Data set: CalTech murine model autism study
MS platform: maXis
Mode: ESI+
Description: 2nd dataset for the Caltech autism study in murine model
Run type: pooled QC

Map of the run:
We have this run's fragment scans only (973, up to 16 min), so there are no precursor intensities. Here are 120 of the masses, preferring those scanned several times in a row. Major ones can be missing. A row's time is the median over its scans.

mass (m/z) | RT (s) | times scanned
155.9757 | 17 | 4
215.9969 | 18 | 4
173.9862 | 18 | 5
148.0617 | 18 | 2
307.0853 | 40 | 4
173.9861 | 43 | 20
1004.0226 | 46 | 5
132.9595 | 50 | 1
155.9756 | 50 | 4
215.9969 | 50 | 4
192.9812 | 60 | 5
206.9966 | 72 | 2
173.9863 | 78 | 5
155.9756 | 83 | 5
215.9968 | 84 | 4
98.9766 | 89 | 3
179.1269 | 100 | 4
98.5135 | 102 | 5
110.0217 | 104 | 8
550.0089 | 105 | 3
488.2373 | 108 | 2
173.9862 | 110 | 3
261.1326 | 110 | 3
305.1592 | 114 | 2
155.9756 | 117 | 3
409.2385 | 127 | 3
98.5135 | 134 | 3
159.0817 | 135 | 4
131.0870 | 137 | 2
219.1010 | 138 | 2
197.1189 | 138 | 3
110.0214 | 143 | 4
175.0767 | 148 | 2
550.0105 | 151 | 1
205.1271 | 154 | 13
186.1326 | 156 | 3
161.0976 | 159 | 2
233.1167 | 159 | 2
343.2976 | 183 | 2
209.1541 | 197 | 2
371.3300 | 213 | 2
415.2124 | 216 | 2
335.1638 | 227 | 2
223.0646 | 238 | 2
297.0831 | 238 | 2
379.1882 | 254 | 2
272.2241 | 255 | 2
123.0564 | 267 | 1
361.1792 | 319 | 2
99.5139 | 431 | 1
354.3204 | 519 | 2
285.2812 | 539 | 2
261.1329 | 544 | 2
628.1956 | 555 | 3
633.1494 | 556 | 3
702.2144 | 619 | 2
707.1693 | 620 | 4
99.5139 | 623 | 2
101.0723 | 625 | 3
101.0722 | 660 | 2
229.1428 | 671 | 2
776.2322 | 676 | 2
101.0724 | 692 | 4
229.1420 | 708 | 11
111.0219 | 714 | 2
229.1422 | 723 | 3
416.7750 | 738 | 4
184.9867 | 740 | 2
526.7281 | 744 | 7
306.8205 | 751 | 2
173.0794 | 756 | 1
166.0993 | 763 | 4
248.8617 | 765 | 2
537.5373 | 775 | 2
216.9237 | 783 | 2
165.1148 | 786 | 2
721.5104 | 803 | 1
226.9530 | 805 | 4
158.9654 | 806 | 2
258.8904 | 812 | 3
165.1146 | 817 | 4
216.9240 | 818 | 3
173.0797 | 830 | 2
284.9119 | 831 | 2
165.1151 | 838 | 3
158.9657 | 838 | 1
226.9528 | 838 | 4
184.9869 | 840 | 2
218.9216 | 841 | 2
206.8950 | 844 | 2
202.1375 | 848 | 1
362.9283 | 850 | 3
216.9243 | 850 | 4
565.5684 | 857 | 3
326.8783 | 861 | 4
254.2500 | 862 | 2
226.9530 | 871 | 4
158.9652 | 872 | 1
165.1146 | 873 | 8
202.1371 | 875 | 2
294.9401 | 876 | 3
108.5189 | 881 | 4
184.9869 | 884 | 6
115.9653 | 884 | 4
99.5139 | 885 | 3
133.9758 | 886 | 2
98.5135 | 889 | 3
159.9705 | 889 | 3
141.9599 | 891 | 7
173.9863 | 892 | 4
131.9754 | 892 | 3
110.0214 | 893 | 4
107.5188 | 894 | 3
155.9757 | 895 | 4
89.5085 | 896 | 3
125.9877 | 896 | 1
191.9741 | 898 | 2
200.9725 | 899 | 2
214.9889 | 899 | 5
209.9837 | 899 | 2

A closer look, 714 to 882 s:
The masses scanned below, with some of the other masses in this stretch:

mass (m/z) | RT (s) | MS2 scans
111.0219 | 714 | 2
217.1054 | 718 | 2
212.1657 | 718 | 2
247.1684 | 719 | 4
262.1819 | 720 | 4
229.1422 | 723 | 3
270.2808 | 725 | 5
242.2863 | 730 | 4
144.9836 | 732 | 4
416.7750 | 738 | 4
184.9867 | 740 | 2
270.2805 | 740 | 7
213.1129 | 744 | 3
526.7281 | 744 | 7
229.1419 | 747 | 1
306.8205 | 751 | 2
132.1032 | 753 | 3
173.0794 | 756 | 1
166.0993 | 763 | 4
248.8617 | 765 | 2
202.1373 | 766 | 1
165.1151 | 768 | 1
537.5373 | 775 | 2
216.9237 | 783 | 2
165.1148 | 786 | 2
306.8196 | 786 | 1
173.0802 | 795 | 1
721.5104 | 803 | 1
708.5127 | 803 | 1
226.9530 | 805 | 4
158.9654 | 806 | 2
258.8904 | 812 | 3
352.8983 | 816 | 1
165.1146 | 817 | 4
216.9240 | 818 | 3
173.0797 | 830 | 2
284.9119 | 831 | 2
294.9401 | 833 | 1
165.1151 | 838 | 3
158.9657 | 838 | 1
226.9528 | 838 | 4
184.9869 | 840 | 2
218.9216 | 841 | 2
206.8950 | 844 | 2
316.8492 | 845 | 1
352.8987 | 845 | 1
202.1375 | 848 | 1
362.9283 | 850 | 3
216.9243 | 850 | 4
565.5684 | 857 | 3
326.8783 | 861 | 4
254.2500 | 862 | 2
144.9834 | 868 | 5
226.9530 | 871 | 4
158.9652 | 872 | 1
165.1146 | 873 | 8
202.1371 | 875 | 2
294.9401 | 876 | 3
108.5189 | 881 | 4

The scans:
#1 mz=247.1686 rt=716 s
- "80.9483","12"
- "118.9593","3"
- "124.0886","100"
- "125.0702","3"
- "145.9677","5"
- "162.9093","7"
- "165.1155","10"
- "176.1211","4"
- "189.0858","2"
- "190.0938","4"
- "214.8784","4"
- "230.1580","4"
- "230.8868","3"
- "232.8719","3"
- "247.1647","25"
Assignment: Best ion formula, uncertain: C12H19N6+. This scan alone may not settle the call. Some main peaks are unassigned, so the spectrum may be mixed.

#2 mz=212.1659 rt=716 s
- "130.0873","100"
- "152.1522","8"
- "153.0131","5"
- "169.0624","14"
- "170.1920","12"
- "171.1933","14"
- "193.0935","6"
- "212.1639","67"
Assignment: Likely formula C12H21NO2 ([M+H]+, ion C12H22NO2+). This scan alone may not settle the call. Confidence 0.76.
Fragment ions: m/z 130.0873 C6H12NO2+; m/z 212.1639 C12H22NO2+ precursor
Structure candidates for C12H21NO2 [M+H]+, most likely first: cyclohexyl piperidine-2-carboxylate, O=C(OC1CCCCC1)C1CCCCN1 (15%); 1-cyclohexylpiperidine-2-carboxylic acid, O=C(O)C1CCCCN1C1CCCCC1 (6%); something else (79%)

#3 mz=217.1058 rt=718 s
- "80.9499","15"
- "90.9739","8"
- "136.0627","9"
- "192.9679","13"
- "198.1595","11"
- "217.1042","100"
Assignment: Reads as inorganic or metal-containing ion. This scan alone may not settle the call. Confidence 0.77.

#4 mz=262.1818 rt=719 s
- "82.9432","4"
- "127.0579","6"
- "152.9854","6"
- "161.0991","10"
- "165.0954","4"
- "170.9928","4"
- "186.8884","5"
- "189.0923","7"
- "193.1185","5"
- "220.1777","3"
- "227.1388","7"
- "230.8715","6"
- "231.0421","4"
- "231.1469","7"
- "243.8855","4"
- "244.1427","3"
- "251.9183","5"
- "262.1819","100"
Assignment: Best ion formula, uncertain: C16H24NO2+. This scan alone may not settle the call.

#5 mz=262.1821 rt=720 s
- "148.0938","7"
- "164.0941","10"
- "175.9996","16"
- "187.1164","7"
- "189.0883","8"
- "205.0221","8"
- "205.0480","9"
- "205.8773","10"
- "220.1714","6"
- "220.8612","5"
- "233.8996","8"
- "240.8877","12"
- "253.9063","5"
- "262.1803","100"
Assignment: Best ion formula, uncertain: C16H24NO2+. This scan alone may not settle the call.

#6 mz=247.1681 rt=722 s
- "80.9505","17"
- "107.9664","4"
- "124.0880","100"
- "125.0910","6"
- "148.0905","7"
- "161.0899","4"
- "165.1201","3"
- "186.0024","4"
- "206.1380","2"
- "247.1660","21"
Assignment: Best ion formula, uncertain: C12H19N6+. This scan alone may not settle the call.

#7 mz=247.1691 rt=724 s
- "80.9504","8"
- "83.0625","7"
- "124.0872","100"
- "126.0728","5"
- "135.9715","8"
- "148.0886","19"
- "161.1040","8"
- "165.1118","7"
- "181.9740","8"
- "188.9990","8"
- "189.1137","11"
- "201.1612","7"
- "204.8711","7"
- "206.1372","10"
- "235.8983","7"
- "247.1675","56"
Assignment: Possibly a dimer of the ion at 124.0872. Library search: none. Candidate ion formulas, none certain: C16H23O2+, score 0.34.

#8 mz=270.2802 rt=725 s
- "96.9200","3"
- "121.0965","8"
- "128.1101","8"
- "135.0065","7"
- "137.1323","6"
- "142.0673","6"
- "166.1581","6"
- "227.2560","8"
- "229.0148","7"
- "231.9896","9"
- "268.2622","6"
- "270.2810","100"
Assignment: Best ion formula, uncertain: C17H36NO+. This scan alone may not settle the call.

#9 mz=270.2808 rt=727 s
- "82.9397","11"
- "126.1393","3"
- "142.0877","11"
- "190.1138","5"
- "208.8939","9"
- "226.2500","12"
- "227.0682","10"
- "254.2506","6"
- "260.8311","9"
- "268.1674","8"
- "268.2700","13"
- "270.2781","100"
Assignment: Best ion formula, uncertain: C17H36NO+. This scan alone may not settle the call.

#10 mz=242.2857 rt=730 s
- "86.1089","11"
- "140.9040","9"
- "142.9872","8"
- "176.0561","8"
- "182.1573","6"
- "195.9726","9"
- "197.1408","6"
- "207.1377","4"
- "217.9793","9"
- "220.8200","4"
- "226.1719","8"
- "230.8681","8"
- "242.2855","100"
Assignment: Best ion formula, uncertain: C16H36N+. This scan alone may not settle the call.

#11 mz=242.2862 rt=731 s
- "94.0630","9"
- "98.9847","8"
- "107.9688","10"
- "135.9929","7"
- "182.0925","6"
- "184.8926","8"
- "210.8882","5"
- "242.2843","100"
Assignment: Best ion formula, uncertain: C16H36N+. This scan alone may not settle the call.

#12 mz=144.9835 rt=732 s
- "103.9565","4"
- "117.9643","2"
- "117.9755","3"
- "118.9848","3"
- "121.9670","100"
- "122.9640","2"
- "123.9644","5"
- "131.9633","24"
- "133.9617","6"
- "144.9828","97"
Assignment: Best ion formula, uncertain: C5H2N2NaS+. This spectrum alone may not be enough to confirm it. Some main peaks are unassigned, so the spectrum may be mixed.

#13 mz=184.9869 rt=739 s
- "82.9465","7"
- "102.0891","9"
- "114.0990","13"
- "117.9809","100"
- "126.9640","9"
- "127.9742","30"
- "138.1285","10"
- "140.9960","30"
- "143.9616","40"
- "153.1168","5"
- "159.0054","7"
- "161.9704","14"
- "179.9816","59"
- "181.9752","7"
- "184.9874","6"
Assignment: Reads as inorganic or metal-containing ion. Confidence 0.80.

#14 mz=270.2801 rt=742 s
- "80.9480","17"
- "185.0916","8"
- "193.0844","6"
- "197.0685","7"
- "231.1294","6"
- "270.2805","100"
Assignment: Best ion formula, uncertain: C17H36NO+. This scan alone may not settle the call.

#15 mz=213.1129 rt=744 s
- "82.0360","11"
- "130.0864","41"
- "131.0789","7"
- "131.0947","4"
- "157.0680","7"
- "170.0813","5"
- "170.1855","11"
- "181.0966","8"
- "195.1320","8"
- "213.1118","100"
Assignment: Best ion formula, uncertain: C10H14N4Na+. This scan alone may not settle the call.

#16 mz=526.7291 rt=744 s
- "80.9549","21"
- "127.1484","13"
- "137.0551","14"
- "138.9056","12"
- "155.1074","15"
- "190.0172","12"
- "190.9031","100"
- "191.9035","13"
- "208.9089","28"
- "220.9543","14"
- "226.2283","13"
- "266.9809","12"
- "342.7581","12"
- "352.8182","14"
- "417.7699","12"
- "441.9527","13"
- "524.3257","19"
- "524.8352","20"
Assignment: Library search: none. No confident formula.

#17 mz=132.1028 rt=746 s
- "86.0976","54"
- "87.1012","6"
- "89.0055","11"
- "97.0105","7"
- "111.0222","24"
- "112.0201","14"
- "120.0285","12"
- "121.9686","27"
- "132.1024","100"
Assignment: Best ion formula, uncertain: C6H14NO2+. This scan alone may not settle the call.

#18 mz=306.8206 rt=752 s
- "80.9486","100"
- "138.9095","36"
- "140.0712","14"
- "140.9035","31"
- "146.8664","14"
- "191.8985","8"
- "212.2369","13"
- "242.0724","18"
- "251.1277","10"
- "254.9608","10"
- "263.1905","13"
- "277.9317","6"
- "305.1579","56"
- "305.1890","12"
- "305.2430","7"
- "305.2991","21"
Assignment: Reads as inorganic or metal-containing ion. This scan alone may not settle the call. Confidence 0.78.

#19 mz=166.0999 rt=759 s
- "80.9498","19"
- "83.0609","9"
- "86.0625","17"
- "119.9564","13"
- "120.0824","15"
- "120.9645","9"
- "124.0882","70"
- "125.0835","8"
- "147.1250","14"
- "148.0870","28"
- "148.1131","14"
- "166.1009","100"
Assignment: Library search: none. No confident formula. Mass differences fit C2H2O to 124.0882.

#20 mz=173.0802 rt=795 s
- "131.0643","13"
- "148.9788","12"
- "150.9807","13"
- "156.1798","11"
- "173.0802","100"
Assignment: Best ion formula, uncertain: C8H13O4+.

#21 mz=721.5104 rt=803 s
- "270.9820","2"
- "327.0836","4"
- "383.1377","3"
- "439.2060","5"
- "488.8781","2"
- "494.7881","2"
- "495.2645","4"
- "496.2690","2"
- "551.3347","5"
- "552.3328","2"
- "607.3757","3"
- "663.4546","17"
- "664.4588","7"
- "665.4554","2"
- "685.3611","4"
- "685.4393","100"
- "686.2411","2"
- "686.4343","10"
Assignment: Best ion formula, uncertain: C44H70N2O4P+. Another ion of the same compound would help confirm this. Some main peaks are unassigned, so the spectrum may be mixed.

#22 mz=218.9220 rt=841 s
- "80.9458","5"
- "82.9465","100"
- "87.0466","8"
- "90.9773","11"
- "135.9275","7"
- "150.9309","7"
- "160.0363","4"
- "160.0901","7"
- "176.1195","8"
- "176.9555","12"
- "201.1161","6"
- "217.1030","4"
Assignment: Reads as inorganic or metal-containing ion. Confidence 0.80.

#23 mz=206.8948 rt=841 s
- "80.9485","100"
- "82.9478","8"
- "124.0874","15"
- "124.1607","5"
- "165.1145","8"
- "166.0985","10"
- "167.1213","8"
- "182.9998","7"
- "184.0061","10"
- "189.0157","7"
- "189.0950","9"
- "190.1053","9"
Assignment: Probably not a sample metabolite as such: salt cluster ion, CHO2Cl2Na4+. This scan alone may not settle the call. Confidence 0.94.

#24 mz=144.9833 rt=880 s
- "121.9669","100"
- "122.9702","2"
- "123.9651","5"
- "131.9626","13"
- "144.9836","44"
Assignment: Reads as inorganic or metal-containing ion. This scan alone may not settle the call. Confidence 0.57.

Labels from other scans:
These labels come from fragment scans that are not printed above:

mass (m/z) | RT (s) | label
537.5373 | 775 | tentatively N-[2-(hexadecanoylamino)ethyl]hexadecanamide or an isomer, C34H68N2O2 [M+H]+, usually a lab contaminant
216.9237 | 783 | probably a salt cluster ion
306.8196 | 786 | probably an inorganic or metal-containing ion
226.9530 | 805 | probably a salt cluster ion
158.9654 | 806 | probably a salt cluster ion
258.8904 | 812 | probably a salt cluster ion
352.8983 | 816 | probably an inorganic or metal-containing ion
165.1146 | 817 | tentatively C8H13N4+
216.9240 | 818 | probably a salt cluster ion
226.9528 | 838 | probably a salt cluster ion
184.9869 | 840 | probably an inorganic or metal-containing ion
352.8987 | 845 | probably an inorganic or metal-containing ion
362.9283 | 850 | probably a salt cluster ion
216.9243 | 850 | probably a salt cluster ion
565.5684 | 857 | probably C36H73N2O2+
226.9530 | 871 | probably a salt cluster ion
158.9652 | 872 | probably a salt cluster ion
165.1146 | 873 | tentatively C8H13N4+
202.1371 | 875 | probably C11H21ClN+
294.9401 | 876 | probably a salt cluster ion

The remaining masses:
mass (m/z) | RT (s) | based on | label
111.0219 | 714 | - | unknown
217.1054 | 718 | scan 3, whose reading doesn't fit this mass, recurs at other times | unknown (perhaps background, or a peak's tail)
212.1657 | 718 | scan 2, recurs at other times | probably C12H21NO2 [M+H]+ (perhaps background, or a peak's tail)
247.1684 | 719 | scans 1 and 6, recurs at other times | tentatively C12H19N6+ (the spectrum may be mixed) (perhaps background, or a peak's tail)
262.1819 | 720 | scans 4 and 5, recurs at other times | tentatively C16H24NO2+ (perhaps background, or a peak's tail)
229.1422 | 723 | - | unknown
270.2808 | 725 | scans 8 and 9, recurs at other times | tentatively C17H36NO+ (perhaps background, or a peak's tail)
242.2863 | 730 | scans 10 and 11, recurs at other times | tentatively C16H36N+ (perhaps background, or a peak's tail)
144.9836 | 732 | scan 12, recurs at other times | tentatively C5H2N2NaS+ (the spectrum may be mixed) (perhaps background, or a peak's tail)
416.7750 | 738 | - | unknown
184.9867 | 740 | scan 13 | probably an inorganic or metal-containing ion
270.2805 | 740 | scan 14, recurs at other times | tentatively C17H36NO+ (perhaps background, or a peak's tail)
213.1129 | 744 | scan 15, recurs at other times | tentatively C10H14N4Na+ (perhaps background, or a peak's tail)
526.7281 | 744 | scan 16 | unknown
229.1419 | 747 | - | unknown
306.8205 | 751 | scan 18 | probably an inorganic or metal-containing ion
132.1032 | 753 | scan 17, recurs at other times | tentatively C6H14NO2+ (perhaps background, or a peak's tail)
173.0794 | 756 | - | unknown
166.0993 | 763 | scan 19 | unknown
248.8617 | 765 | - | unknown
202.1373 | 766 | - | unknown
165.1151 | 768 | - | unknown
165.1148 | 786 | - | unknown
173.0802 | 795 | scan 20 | tentatively C8H13O4+
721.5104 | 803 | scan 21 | tentatively C44H70N2O4P+ (the spectrum may be mixed)
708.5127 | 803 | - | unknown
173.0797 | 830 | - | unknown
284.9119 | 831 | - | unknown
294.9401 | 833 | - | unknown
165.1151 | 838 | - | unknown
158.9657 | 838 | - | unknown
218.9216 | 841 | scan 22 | probably an inorganic or metal-containing ion
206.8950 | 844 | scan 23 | probably a salt cluster ion
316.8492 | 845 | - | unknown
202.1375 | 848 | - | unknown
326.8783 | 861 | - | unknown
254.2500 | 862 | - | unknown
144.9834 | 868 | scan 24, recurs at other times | probably an inorganic or metal-containing ion (perhaps background, or a peak's tail)
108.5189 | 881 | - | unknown